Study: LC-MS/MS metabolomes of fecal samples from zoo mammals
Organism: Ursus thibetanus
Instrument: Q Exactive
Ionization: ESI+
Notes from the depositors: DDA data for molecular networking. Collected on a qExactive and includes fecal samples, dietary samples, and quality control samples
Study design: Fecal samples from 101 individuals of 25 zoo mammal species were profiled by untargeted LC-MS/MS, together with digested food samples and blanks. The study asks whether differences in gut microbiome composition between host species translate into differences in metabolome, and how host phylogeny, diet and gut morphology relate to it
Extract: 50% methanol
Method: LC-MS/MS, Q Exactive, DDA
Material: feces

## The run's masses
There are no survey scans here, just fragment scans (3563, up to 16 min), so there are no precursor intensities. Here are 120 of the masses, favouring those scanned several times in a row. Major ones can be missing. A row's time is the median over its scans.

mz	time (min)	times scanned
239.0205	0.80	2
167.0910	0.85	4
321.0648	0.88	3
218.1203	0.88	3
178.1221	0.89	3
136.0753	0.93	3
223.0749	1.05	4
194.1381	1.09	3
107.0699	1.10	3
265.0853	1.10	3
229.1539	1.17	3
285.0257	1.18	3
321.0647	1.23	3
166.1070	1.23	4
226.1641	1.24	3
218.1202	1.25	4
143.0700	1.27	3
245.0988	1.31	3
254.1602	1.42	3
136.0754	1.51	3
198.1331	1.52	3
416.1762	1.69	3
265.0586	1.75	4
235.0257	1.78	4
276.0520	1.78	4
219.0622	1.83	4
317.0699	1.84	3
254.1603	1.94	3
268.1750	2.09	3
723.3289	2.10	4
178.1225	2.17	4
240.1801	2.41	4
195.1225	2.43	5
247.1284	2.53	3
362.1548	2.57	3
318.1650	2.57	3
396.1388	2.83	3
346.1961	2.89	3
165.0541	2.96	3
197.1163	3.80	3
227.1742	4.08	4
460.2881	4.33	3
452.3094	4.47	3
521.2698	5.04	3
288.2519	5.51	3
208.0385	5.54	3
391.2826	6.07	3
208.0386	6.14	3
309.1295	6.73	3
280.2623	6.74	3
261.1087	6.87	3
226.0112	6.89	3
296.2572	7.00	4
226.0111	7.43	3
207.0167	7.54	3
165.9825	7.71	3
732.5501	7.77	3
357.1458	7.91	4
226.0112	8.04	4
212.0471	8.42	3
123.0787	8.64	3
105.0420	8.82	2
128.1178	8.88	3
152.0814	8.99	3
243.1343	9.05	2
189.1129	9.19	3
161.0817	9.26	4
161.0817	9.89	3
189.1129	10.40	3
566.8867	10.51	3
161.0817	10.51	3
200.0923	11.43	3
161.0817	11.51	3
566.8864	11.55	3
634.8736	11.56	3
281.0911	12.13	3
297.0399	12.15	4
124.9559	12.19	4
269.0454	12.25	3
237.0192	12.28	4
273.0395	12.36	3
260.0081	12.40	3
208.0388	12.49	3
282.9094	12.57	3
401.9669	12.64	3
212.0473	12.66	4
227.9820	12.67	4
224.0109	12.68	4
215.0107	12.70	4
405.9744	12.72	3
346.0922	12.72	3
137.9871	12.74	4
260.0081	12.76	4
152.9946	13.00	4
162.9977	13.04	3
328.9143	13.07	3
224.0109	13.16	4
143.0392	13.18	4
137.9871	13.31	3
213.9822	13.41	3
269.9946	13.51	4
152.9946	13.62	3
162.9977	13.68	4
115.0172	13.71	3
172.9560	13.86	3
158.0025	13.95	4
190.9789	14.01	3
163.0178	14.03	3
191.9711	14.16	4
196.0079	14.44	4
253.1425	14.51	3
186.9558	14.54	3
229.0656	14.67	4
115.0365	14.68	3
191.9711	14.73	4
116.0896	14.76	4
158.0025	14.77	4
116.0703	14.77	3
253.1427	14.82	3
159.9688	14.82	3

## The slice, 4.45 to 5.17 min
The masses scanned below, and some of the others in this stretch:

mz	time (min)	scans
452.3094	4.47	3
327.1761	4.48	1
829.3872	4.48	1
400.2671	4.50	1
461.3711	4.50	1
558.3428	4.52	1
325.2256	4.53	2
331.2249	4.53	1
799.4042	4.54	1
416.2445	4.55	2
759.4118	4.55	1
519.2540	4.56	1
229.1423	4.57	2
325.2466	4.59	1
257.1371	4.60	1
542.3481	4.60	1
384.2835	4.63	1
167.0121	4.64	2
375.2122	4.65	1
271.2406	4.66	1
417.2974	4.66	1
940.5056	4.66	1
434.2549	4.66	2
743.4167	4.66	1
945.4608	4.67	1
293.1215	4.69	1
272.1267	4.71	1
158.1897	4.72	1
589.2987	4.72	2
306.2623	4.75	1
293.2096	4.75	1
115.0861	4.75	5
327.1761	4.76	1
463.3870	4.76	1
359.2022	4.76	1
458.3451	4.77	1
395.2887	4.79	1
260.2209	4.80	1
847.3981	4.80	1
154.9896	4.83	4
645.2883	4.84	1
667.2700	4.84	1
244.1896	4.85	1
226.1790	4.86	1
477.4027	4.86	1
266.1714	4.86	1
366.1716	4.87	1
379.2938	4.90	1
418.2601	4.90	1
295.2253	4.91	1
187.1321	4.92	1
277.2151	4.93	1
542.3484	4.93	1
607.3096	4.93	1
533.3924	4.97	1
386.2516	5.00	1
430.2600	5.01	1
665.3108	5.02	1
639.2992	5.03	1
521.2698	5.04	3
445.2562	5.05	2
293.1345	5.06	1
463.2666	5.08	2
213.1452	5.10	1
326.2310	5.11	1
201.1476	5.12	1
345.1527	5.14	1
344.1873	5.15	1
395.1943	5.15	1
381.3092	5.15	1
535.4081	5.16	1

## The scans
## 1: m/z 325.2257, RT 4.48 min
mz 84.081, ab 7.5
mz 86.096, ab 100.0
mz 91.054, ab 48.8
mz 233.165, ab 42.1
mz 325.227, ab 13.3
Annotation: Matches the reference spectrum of Denatonium. Formula C21H29N2O, ion [M]+, structure CC[N+](CC)(CC(=O)Nc1c(C)cccc1C)Cc1ccccc1. Compound class: Organic acids and derivatives / Carboxylic acids and derivatives.
Fragment ions:
- 325.227 C21H29N2O+ precursor
- 233.165 C14H21N2O+ (C7H8 lost)
- 91.054 C7H7+ benzyl/tropylium
- 86.096 C5H12N+
- 84.081 C5H10N+

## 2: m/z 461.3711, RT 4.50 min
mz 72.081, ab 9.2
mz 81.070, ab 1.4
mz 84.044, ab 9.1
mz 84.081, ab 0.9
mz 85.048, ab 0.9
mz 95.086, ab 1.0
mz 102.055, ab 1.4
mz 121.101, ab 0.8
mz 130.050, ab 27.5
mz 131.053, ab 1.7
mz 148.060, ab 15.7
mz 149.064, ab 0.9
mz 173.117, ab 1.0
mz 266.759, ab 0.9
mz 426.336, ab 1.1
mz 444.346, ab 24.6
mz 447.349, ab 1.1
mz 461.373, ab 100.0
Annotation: Ion formula probably C28H49N2O3+.
Fragment ions:
- 461.373 C28H49N2O3+ precursor
- 444.346 C28H46NO3+ (NH3 lost)
- 130.050 C5H8NO3+
- 102.055 C4H8NO2+
- 84.044 C4H6NO+
- 81.070 C6H9+
- 72.081 C4H10N+

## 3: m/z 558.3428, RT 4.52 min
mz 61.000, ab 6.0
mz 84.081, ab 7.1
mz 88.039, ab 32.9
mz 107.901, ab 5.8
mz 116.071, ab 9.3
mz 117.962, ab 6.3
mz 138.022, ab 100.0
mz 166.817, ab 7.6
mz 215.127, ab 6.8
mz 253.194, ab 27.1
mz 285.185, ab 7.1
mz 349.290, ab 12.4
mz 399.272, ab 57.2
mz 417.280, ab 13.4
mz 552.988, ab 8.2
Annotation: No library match. Ranked ion formulas (unconfirmed): C29H52NO7S+ 0.68. The first would be C29H51NO7S as [M+H]+. Under C29H52NO7S+: assigned product ions: 417.280 C26H41O2S+, 399.272 C26H39OS+, 349.290 C26H37+, 285.185 C19H25O2+, 253.194 C19H25+, 215.127 C11H19O4+, 138.022 C3H8NO3S+, 116.071 C5H10NO2+, 88.039 C3H6NO2+, 84.081 C5H10N+.

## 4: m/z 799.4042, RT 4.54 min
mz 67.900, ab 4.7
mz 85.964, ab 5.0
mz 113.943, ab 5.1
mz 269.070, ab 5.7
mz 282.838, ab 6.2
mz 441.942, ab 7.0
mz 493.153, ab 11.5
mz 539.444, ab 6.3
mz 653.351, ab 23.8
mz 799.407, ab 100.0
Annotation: Ion formula probably C38H64NaO16+. Class: Prenol lipids.
Candidates for C38H64O16 [M+Na]+, with the chance of each:
- C=CC(C)(O)CCC=C(CO)CCC=C(C)CCC=C(C)COC1OC(COC2OC(C)C(O)C(O)C2O)C(OC2OC(C)C(O)C(O)C2O)C(O)C1O 0.10
- something else 0.90
Fragment ions:
- 799.407 C38H64NaO16+ precursor
- 653.351 C32H54NaO12+

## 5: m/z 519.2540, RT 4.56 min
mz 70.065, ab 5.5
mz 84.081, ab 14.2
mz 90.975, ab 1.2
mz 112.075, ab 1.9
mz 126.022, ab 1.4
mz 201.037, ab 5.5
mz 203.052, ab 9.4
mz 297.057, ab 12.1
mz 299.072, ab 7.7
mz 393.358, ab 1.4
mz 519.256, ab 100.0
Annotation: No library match. Ranked ion formulas (unconfirmed): C24H43N2O6S2+ 0.70. Under C24H43N2O6S2+: fragments: 299.072 C9H19N2O5S2+, 297.057 C9H17N2O5S2+, 203.052 C12H11OS+, 126.022 C2H8NO3S+, 112.075 C6H10NO+, 84.081 C5H10N+, 70.065 C4H8N+.

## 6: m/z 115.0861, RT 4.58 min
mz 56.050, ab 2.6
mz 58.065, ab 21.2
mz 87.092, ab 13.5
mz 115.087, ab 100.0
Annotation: [M+H]+ of C5H10N2O; best candidate, uncertain: 1,3-Dimethyl-2-imidazolidinone, CN1CCN(C)C1=O.
Candidates for C5H10N2O [M+H]+, with the chance of each:
- 1,3-Dimethyl-2-imidazolidinone, CN1CCN(C)C1=O 0.68
- 1-methylpiperazin-2-one, CN1CCNCC1=O 0.07
- something else 0.25
Fragment ions:
- 115.087 C5H11N2O+ precursor
- 87.092 C4H11N2+ (CO lost)
- 58.065 C3H8N+ (C2H3NO lost)
- 56.050 C3H6N+ (C2H5NO lost)

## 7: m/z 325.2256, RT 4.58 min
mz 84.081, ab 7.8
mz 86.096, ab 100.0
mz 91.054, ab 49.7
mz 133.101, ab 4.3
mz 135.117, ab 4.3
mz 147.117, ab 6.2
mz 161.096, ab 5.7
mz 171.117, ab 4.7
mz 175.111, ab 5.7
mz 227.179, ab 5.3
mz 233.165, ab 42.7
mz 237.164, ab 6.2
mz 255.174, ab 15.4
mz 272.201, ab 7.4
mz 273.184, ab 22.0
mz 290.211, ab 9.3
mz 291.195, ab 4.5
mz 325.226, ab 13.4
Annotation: [M]+ of C21H29N2O, probably Denatonium, CC[N+](CC)(CC(=O)Nc1c(C)cccc1C)Cc1ccccc1.
Candidates for C21H29N2O [M]+, with the chance of each:
- Denatonium, CC[N+](CC)(CC(=O)Nc1c(C)cccc1C)Cc1ccccc1 0.83
- something else 0.17
Fragment ions:
- 325.226 C21H29N2O+ precursor
- 272.201 C18H26NO+ (C3H3N lost)
- 255.174 C18H23O+ (C3H6N2 lost)
- 237.164 C18H21+ (C3H8N2O lost)
- 233.165 C14H21N2O+ (C7H8 lost)
- 227.179 C17H23+ (C4H6N2O lost)
- 175.111 C12H15O+
- 171.117 C13H15+
- 161.096 C11H13O+
- 147.117 C11H15+
- 135.117 C10H15+
- 133.101 C10H13+
- 91.054 C7H7+ benzyl/tropylium
- 86.096 C5H12N+
- 84.081 C5H10N+

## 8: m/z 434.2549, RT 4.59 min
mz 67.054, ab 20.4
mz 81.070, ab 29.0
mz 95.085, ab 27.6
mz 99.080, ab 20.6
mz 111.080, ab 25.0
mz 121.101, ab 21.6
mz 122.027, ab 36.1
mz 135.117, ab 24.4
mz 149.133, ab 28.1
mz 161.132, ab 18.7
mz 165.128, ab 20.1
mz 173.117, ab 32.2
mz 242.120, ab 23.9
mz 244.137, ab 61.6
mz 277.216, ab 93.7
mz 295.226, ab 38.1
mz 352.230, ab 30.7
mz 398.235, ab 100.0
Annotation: Ion C21H40NO6S+, likely [M+H]+ of C21H39NO6S; structure open.
Fragment ions:
- 398.235 C21H36NO4S+ (2 H2O lost)
- 352.230 C20H34NO2S+
- 295.226 C18H31O3+
- 277.216 C18H29O2+
- 244.137 C12H22NO2S+
- 242.120 C12H20NO2S+
- 173.117 C9H17O3+
- 165.128 C11H17O+
- 161.132 C12H17+
- 149.133 C11H17+
- 135.117 C10H15+
- 122.027 C3H8NO2S+
- 121.101 C9H13+
- 111.080 C7H11O+
- 99.080 C6H11O+
- 95.085 C7H11+
- 81.070 C6H9+
- 67.054 C5H7+

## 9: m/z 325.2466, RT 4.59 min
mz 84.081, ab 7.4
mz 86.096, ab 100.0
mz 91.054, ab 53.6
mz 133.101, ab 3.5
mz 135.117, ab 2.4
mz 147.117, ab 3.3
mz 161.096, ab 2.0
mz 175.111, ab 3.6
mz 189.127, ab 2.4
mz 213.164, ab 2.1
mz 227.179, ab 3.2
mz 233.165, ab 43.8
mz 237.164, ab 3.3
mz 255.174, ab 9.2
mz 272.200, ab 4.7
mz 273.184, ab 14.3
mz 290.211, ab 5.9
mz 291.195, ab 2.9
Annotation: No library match. Ranked ion formulas (unconfirmed): C18H33N2O3+ 0.14. Fragments with one fitting formula: 91.054 C7H7+, 86.096 C5H12N+, 84.081 C5H10N+. Often a marker: 91.054 (benzyl or tropylium), 86.096 (leucine or isoleucine immonium); isomers are possible.

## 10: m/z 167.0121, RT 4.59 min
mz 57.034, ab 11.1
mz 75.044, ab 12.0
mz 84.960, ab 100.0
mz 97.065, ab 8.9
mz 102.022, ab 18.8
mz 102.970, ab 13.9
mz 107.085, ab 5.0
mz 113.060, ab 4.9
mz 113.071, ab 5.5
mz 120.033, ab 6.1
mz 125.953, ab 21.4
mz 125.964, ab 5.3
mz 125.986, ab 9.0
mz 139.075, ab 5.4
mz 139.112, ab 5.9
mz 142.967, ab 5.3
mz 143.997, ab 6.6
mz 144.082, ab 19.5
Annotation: Probably not a sample metabolite as such: calcium adduct ion, CaC5H7N2O2+.

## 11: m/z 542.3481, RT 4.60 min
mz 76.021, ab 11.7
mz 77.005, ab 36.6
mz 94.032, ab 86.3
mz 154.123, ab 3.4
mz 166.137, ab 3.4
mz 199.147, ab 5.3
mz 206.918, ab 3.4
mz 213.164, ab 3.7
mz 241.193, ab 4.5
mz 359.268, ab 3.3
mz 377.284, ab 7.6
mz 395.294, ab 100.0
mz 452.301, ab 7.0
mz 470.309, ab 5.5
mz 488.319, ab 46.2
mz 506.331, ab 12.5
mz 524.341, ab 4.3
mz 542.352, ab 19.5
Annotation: Ion C29H52NO6S+, likely [M+H]+ of C29H51NO6S; structure open. A better scan would help confirm this.
Fragment ions:
- 542.352 C29H52NO6S+ precursor
- 524.341 C29H50NO5S+ (H2O lost)
- 506.331 C29H48NO4S+ (2 H2O lost)
- 488.319 C29H46NO3S+ (3 H2O lost)
- 470.309 C29H44NO2S+
- 452.301 C25H42NO6+ (C4H10S lost)
- 395.294 C27H39O2+
- 377.284 C27H37O+
- 199.147 C15H19+
- 94.032 C2H8NOS+
- 77.005 C2H5OS+
- 76.021 C2H6NS+

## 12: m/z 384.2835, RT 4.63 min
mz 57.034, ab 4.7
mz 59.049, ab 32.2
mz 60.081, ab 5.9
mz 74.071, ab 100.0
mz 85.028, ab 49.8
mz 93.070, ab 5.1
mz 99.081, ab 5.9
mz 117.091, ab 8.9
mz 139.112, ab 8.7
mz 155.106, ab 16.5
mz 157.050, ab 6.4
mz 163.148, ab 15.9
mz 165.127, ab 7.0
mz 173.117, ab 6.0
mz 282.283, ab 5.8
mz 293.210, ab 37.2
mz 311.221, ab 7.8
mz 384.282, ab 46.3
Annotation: Ion formula probably C20H38N3O4+. A better scan would help confirm this.
Fragment ions:
- 384.282 C20H38N3O4+ precursor
- 311.221 C18H31O4+ (C2H7N3 lost)
- 173.117 C9H17O3+
- 165.127 C11H17O+
- 163.148 C12H19+
- 157.050 C7H9O4+
- 155.106 C9H15O2+
- 139.112 C9H15O+
- 117.091 C6H13O2+
- 99.081 C6H11O+
- 93.070 C7H9+
- 85.028 C4H5O2+
- 60.081 C3H10N+
- 59.049 C3H7O+
- 57.034 C3H5O+

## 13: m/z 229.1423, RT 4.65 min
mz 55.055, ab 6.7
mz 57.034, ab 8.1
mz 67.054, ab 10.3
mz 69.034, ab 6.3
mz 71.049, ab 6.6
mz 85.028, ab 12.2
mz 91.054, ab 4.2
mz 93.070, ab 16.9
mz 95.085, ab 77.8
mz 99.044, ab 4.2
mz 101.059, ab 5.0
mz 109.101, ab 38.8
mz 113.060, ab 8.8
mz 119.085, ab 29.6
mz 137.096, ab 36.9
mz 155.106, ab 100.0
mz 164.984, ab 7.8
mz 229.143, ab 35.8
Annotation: Ion C12H21O4+, likely [M+H]+ of C12H20O4; structure open.
Fragment ions:
- 229.143 C12H21O4+ precursor
- 155.106 C9H15O2+ (C3H6O2 lost)
- 137.096 C9H13O+ (C3H8O3 lost)
- 119.085 C9H11+
- 113.060 C6H9O2+
- 109.101 C8H13+
- 101.059 C5H9O2+
- 99.044 C5H7O2+
- 95.085 C7H11+
- 93.070 C7H9+
- 91.054 C7H7+
- 85.028 C4H5O2+
- 71.049 C4H7O+
- 69.034 C4H5O+
- 67.054 C5H7+
- 57.034 C3H5O+
- 55.055 C4H7+

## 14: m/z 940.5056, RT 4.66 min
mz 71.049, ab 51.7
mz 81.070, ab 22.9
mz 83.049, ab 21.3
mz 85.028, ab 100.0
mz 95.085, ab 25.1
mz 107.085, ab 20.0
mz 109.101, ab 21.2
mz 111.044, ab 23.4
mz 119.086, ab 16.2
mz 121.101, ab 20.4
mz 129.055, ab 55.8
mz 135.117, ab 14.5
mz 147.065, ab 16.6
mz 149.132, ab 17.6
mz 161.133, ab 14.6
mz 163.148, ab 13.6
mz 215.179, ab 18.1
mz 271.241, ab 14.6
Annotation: Hexsose-deoxyHexose + Hexsose-deoxyHexose + C20H32, C=CC(C)(CCC=C(C)CCC=C(C)CCC=C(C)COC1OC(COC2OC(C)C(O)C(O)C2O)C(O)C(O)C1O)OC1OC(CO)C(OC2OC(C)C(O)C(O)C2O)C(O)C1O or a close isomer (C44H74O20, [M+NH4]+). Class: Prenol lipids.
Fragment ions:
- 271.241 C20H31+
- 215.179 C16H23+
- 163.148 C12H19+
- 161.133 C12H17+
- 149.132 C11H17+
- 147.065 C6H11O4+
- 135.117 C10H15+
- 129.055 C6H9O3+
- 121.101 C9H13+
- 119.086 C9H11+
- 111.044 C6H7O2+
- 109.101 C8H13+
- 107.085 C8H11+
- 95.085 C7H11+
- 85.028 C4H5O2+
- 83.049 C5H7O+
- 81.070 C6H9+
- 71.049 C4H7O+

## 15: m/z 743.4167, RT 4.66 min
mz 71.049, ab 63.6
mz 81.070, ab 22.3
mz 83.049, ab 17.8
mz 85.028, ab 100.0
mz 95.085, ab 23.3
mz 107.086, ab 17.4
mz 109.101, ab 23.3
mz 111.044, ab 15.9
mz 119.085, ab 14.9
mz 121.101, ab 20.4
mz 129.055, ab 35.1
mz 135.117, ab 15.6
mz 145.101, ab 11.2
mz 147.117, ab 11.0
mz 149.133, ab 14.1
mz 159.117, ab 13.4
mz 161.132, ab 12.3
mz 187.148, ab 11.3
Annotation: Ion C38H63O14+, likely [M+H]+ of C38H62O14; structure open.
Fragment ions:
- 187.148 C14H19+
- 161.132 C12H17+
- 159.117 C12H15+
- 149.133 C11H17+
- 147.117 C11H15+
- 145.101 C11H13+
- 135.117 C10H15+
- 129.055 C6H9O3+
- 121.101 C9H13+
- 119.085 C9H11+
- 111.044 C6H7O2+
- 109.101 C8H13+
- 107.086 C8H11+
- 95.085 C7H11+
- 85.028 C4H5O2+
- 83.049 C5H7O+
- 81.070 C6H9+
- 71.049 C4H7O+

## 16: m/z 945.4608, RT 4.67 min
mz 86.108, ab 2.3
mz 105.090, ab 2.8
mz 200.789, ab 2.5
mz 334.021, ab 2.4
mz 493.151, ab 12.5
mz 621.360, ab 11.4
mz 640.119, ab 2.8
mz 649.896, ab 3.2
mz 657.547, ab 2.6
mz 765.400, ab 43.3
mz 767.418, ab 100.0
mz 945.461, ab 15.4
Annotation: Comes out with scan 14, and the two masses fit one molecule, C44H74O20, as [M+NH4]+ there and [M+Na]+ here. The ion is then C44H74NaO20+.
Fragment ions:
- 945.461 C44H74NaO20+ precursor
- 765.400 C38H62NaO14+
- 621.360 C32H54NaO10+

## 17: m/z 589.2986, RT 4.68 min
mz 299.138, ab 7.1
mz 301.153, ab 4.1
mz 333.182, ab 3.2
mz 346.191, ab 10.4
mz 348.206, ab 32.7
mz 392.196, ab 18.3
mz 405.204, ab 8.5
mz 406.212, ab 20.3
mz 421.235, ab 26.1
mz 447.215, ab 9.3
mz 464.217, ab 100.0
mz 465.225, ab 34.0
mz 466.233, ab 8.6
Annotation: Ion C33H41N4O6+, likely [M+H]+ of C33H40N4O6; structure open.
Candidates for C33H40N4O6 [M+H]+, with the chance of each:
- CC=C1C(=CC2=NC(=Cc3[nH]c(CC4NC(=O)C(CC)=C4C)c(C)c3CCC(=O)O)C(CCC(=O)O)=C2C)NC(=O)C1C (in silico) 0.13
- something else 0.87
Fragment ions:
- 466.233 C26H32N3O5+
- 464.217 C26H30N3O5+
- 406.212 C24H28N3O3+
- 392.196 C23H26N3O3+
- 348.206 C22H26N3O+
- 346.191 C22H24N3O+
- 299.138 C17H19N2O3+

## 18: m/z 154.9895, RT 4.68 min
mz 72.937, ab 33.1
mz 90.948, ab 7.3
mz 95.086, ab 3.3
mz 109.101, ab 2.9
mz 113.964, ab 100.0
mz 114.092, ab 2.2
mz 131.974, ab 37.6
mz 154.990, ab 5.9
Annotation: Reads as inorganic or metal-containing ion.

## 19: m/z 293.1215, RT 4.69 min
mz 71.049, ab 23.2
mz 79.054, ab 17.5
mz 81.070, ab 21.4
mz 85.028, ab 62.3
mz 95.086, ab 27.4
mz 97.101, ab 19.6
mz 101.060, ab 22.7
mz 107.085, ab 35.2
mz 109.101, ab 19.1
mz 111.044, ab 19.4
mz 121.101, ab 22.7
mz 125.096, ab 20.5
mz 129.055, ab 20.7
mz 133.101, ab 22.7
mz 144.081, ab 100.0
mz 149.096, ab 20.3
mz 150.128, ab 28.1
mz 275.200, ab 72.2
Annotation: Composition C12H21O8+; not identified further. A better scan would help confirm this.
Candidates for C12H22O9 [M+H-H2O]+, with the chance of each:
- alpha-Rha-(1->2)-Rha, CC1OC(OC2C(O)OC(C)C(O)C2O)C(O)C(O)C1O 0.20
- CC1OC(OC2C(C)OC(O)C(O)C2O)C(O)C(O)C1O 0.03
- something else 0.77
Fragment ions:
- 149.096 C10H13O+
- 133.101 C10H13+
- 129.055 C6H9O3+
- 125.096 C8H13O+
- 121.101 C9H13+
- 111.044 C6H7O2+
- 109.101 C8H13+
- 107.085 C8H11+
- 101.060 C5H9O2+
- 97.101 C7H13+
- 95.086 C7H11+
- 85.028 C4H5O2+
- 81.070 C6H9+
- 79.054 C6H7+
- 71.049 C4H7O+

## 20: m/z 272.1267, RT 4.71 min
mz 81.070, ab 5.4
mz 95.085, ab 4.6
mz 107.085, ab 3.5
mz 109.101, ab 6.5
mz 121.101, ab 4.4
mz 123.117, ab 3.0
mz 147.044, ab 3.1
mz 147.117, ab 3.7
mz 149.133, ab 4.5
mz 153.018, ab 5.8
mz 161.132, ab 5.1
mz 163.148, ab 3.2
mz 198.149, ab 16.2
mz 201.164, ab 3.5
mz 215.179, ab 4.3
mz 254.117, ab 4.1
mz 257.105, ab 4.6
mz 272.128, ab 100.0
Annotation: Ion formula probably C16H18NO3+.

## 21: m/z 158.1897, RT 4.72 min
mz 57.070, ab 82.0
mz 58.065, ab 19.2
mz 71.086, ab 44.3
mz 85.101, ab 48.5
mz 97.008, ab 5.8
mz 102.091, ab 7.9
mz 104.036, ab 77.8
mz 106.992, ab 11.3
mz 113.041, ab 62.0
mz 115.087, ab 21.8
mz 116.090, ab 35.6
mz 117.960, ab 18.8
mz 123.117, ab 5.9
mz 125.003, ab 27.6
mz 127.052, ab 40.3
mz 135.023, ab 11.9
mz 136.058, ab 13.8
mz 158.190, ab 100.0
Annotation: Composition C10H24N+; not identified further.

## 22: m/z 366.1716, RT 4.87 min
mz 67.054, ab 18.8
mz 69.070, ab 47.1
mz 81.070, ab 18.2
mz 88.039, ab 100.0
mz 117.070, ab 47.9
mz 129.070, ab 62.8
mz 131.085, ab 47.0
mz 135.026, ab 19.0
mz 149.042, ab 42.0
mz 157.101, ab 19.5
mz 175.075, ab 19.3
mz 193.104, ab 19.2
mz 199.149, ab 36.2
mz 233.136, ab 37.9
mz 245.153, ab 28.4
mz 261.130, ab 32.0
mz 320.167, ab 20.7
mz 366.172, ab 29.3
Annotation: Composition C19H28NO4S+; not identified further.
Fragment ions:
- 366.172 C19H28NO4S+ precursor
- 320.167 C18H26NO2S+ (CH2O2 lost)
- 261.130 C16H21OS+
- 245.153 C16H21O2+
- 233.136 C15H21S+
- 199.149 C15H19+
- 193.104 C12H17S+
- 175.075 C11H11O2+
- 157.101 C12H13+
- 149.042 C9H9S+
- 135.026 C8H7S+
- 131.085 C10H11+
- 129.070 C10H9+
- 117.070 C9H9+
- 88.039 C3H6NO2+
- 81.070 C6H9+
- 69.070 C5H9+
- 67.054 C5H7+

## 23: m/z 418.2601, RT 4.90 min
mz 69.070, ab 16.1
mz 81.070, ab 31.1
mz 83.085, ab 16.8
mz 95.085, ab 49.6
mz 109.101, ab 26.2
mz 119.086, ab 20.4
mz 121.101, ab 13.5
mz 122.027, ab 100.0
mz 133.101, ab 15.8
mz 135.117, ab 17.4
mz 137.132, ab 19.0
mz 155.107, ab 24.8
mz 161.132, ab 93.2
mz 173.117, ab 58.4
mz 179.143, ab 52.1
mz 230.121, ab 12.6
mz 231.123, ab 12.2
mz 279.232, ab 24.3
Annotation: Ion C21H40NO5S+, likely [M+H]+ of C21H39NO5S; structure open.
Fragment ions:
- 279.232 C18H31O2+
- 231.123 C11H19O5+
- 230.121 C11H20NO2S+
- 179.143 C12H19O+
- 173.117 C9H17O3+
- 161.132 C12H17+
- 155.107 C9H15O2+
- 137.132 C10H17+
- 135.117 C10H15+
- 133.101 C10H13+
- 122.027 C3H8NO2S+
- 121.101 C9H13+
- 119.086 C9H11+
- 109.101 C8H13+
- 95.085 C7H11+
- 83.085 C6H11+
- 81.070 C6H9+
- 69.070 C5H9+

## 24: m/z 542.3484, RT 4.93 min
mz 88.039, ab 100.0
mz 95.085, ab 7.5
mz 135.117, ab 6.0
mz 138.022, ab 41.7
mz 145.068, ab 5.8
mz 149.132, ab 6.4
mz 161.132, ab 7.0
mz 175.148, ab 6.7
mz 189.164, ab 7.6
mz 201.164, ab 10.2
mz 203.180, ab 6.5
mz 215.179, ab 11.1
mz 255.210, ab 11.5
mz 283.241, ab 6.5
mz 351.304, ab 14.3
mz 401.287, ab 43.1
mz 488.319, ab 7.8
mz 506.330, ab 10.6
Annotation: Ion C29H52NO6S+, likely [M+H]+ of C29H51NO6S; structure open. Class: Steroids and steroid derivatives.
Fragment ions:
- 506.330 C29H48NO4S+ (2 H2O lost)
- 488.319 C29H46NO3S+ (3 H2O lost)
- 401.287 C26H41OS+
- 351.304 C26H39+
- 283.241 C21H31+
- 255.210 C19H27+
- 215.179 C16H23+
- 203.180 C15H23+
- 201.164 C15H21+
- 189.164 C14H21+
- 175.148 C13H19+
- 161.132 C12H17+
- 149.132 C11H17+
- 145.068 C7H13OS+
- 138.022 C3H8NO3S+
- 135.117 C10H15+
- 95.085 C7H11+
- 88.039 C3H6NO2+

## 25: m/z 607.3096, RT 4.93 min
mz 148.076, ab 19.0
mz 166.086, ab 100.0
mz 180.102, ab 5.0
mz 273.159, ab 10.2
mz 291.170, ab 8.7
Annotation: Composition C33H43N4O7+; not identified further. Class: Tetrapyrroles and derivatives.
Fragment ions:
- 291.170 C16H23N2O3+
- 273.159 C16H21N2O2+
- 180.102 C10H14NO2+
- 166.086 C9H12NO2+
- 148.076 C9H10NO+

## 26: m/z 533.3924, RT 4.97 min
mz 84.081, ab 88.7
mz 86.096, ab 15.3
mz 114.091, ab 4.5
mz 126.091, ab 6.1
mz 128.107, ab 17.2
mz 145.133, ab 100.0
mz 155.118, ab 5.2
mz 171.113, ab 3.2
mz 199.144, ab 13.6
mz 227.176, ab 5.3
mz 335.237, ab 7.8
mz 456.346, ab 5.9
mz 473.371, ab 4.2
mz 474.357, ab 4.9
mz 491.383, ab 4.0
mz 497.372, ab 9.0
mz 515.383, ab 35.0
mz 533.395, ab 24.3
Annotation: Ion C31H53N2O5+, likely [M+H]+ of C31H52N2O5; structure open. Class: Steroids and steroid derivatives.
Candidates for C31H52N2O5 [M+H]+, with the chance of each:
- CC(=O)NCCCCCNC(=O)CCC(C)C1CCC2C3C(O)CC4CC(O)CCC4(C)C3CC(=O)C12C (in silico) 0.15
- CC(=O)NCCCCCNC(=O)CCC(C)C1CCC2C3C(=O)C(O)C4CC(O)CCC4(C)C3CCC12C (in silico) 0.05
- something else 0.80
Fragment ions:
- 533.395 C31H53N2O5+ precursor
- 515.383 C31H51N2O4+ (H2O lost)
- 497.372 C31H49N2O3+ (2 H2O lost)
- 474.357 C29H48NO4+ (C2H5NO lost)
- 456.346 C29H46NO3+ (C2H7NO2 lost)
- 227.176 C12H23N2O2+
- 199.144 C10H19N2O2+
- 155.118 C8H15N2O+
- 145.133 C7H17N2O+
- 128.107 C7H14NO+
- 126.091 C7H12NO+
- 114.091 C6H12NO+
- 86.096 C5H12N+
- 84.081 C5H10N+

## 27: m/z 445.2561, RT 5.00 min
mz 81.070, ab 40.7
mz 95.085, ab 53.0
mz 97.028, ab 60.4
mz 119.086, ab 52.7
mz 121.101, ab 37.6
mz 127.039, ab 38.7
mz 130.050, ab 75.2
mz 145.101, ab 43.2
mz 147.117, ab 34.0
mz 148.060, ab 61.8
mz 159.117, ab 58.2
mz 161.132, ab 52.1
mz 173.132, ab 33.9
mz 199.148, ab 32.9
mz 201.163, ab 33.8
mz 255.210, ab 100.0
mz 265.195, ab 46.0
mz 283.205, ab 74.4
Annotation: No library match. No confident formula. Losses from the precursor: C6H10O5 to 283.205, C6H12O6 to 265.195. Fragments with one fitting formula: 173.132 C13H17+, 161.132 C12H17+, 159.117 C12H15+, 148.060 C5H10NO4+, 147.117 C11H15+, 145.101 C11H13+, 130.050 C5H8NO3+, 127.039 C6H7O3+, 121.101 C9H13+, 119.086 C9H11+, 97.028 C5H5O2+, 95.085 C7H11+, 81.070 C6H9+.

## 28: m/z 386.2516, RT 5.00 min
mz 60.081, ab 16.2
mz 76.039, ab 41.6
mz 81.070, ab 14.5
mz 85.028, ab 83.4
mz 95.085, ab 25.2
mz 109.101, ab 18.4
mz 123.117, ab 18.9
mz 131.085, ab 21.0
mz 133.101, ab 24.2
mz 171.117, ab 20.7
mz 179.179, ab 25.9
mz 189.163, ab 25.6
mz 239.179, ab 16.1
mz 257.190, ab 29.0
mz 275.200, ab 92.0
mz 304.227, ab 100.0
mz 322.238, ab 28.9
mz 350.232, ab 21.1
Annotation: Fragments are those of a acylcarnitine. Mass fits CAR 13:2;O2, C20H35NO6, as [M+H]+. Only the carbons, unsaturation and extra oxygens of the chain are known.
Fragment ions:
- 350.232 C20H32NO4+ (2 H2O lost)
- 322.238 C19H32NO3+ (CH2O2 + H2O lost)
- 304.227 C19H30NO2+
- 275.200 C18H27O2+
- 257.190 C18H25O+
- 239.179 C18H23+
- 189.163 C14H21+
- 179.179 C13H23+
- 171.117 C13H15+
- 133.101 C10H13+
- 131.085 C10H11+
- 123.117 C9H15+
- 109.101 C8H13+
- 95.085 C7H11+
- 85.028 C4H5O2+
- 81.070 C6H9+
- 76.039 C2H6NO2+
- 60.081 C3H10N+

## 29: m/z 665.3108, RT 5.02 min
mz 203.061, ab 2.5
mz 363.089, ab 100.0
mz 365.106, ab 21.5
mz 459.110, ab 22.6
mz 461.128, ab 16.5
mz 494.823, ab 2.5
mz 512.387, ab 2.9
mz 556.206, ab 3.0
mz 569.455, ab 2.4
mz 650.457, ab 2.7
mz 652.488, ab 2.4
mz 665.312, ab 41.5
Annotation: Ion C32H50NaO13+, likely [M+Na]+ of C32H50O13; structure open.
Candidates for C32H50O13 [M+Na]+, with the chance of each:
- Steviolbioside, C=C1CC23CCC4C(C)(C(=O)O)CCCC4(C)C2CCC1(OC1OC(CO)C(O)C(O)C1OC1OC(CO)C(O)C(O)C1O)C3 0.11
- something else 0.89
Fragment ions:
- 665.312 C32H50NaO13+ precursor
- 459.110 C17H24NaO13+
- 363.089 C12H20NaO11+

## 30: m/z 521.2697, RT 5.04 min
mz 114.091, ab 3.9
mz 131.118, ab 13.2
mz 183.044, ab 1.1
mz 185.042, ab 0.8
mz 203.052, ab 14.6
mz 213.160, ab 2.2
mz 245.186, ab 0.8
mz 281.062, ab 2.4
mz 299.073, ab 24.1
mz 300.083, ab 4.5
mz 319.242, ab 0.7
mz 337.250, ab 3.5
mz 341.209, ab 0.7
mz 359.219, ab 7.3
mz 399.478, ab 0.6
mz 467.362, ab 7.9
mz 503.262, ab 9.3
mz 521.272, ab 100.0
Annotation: Ion C26H42NaO9+, likely [M+Na]+ of C26H42O9; structure open.
Fragment ions:
- 521.272 C26H42NaO9+ precursor
- 503.262 C26H40NaO8+ (H2O lost)
- 359.219 C20H32NaO4+
- 337.250 C22H34NaO+
- 300.083 C13H16O8+•
- 299.073 C11H16NaO8+
- 281.062 C11H14NaO7+
- 203.052 C6H12NaO6+
- 183.044 C12H7O2+

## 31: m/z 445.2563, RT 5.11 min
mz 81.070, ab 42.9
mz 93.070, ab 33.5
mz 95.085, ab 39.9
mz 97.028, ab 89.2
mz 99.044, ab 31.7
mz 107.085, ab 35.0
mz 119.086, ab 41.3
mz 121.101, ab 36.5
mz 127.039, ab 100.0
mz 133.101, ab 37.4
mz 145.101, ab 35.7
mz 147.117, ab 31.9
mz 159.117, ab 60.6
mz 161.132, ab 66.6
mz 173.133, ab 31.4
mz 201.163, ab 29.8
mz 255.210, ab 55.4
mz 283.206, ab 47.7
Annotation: Composition C26H37O6+; not identified further.
Fragment ions:
- 283.206 C20H27O+
- 255.210 C19H27+
- 201.163 C15H21+
- 173.133 C13H17+
- 161.132 C12H17+
- 159.117 C12H15+
- 147.117 C11H15+
- 145.101 C11H13+
- 133.101 C10H13+
- 127.039 C6H7O3+
- 121.101 C9H13+
- 119.086 C9H11+
- 107.085 C8H11+
- 99.044 C5H7O2+
- 97.028 C5H5O2+
- 95.085 C7H11+
- 93.070 C7H9+
- 81.070 C6H9+

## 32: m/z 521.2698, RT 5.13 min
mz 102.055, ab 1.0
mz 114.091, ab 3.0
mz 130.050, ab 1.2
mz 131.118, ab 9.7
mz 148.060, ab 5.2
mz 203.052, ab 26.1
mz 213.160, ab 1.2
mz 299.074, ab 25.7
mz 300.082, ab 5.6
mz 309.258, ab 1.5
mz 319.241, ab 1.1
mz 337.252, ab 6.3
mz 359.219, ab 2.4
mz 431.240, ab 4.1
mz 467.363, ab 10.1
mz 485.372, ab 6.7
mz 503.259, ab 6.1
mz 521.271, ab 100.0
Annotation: Ion C26H42NaO9+, likely [M+Na]+ of C26H42O9; structure open.
Fragment ions:
- 521.271 C26H42NaO9+ precursor
- 431.240 C23H36NaO6+ (C3H6O3 lost)
- 359.219 C20H32NaO4+
- 337.252 C24H33O+
- 319.241 C24H31+
- 309.258 C23H33+
- 299.074 C11H16NaO8+
- 203.052 C6H12NaO6+

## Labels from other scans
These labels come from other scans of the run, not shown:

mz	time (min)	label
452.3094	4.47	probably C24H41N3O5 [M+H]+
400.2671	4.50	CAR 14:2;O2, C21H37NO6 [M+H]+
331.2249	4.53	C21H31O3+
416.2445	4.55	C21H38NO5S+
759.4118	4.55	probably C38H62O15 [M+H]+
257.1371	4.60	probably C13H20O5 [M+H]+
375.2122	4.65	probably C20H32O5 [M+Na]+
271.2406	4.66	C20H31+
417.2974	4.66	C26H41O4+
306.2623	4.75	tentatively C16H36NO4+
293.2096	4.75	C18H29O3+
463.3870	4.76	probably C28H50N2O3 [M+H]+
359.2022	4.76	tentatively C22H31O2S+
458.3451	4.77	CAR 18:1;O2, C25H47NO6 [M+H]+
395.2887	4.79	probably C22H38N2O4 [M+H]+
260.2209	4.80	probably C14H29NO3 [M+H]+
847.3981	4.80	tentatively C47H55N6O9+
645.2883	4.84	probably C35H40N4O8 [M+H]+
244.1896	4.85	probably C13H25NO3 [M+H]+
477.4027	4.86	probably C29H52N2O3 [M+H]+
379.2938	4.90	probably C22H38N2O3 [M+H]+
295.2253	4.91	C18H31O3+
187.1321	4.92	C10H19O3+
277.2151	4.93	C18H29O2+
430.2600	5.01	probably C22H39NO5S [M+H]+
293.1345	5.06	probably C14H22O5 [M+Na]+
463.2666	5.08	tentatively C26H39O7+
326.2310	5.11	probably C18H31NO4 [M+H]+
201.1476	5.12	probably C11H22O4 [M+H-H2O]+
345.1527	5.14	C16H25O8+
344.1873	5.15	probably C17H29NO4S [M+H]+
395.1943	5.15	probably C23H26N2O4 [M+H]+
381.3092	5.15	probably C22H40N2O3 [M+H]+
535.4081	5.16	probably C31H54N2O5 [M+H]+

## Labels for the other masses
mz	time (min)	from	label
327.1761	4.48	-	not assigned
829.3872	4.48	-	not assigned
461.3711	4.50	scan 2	tentatively C28H49N2O3+
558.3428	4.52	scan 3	not assigned
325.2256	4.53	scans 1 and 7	putatively Denatonium, C21H29N2O [M]+, usually a lab contaminant
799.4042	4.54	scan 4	tentatively C38H64NaO16+
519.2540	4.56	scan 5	not assigned
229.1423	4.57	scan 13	probably C12H20O4 [M+H]+
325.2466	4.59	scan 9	not assigned
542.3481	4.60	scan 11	probably C29H51NO6S [M+H]+
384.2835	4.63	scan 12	tentatively C20H38N3O4+
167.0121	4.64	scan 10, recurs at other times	probably a calcium adduct ion (perhaps background, or a peak's tail)
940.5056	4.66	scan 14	Hexsose-deoxyHexose + Hexsose-deoxyHexose + C20H32 or an isomer, C44H74O20 [M+NH4]+
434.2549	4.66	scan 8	probably C21H39NO6S [M+H]+
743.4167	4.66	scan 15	probably C38H62O14 [M+H]+
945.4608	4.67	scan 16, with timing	probably [M+Na]+ of the molecule that gives 940.5056 (C44H74O20)
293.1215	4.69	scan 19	probably C12H21O8+
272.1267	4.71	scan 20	tentatively C16H18NO3+
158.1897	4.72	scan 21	probably C10H24N+
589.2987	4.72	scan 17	probably C33H40N4O6 [M+H]+
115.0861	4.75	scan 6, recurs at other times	tentatively 1,3-Dimethyl-2-imidazolidinone, C5H10N2O [M+H]+ (perhaps background, or a peak's tail)
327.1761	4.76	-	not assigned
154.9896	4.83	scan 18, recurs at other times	probably an inorganic or metal-containing ion (perhaps background, or a peak's tail)
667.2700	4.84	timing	probably [M+Na]+ of the molecule that gives 645.2883 (C35H40N4O8)
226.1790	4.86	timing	probably [M+H-H2O]+ of the molecule that gives 244.1896 (C13H25NO3)
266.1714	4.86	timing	probably [M+Na]+ of the molecule that gives 244.1896 (C13H25NO3)
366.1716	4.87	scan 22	C19H28NO4S+
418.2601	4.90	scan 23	probably C21H39NO5S [M+H]+
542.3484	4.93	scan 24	probably C29H51NO6S [M+H]+
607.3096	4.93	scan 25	C33H43N4O7+
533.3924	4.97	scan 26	probably C31H52N2O5 [M+H]+
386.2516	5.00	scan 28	CAR 13:2;O2, C20H35NO6 [M+H]+
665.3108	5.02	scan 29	probably C32H50O13 [M+Na]+
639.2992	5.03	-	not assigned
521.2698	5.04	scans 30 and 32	probably C26H42O9 [M+Na]+
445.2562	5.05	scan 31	C26H37O6+
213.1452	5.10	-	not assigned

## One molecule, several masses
- At 4.66 min, 2 masses probably come from one molecule, Hexsose-deoxyHexose + Hexsose-deoxyHexose + C20H32 or an isomer (C44H74O20): 940.5056 [M+NH4]+ and 945.4608 [M+Na]+.
- At 4.84 min, 2 masses probably come from one molecule, C35H40N4O8: 645.2883 [M+H]+ and 667.2700 [M+Na]+.
- At 4.85 min, 3 masses probably come from one molecule, C13H25NO3: 244.1896 [M+H]+, 266.1714 [M+Na]+ and 226.1790 [M+H-H2O]+.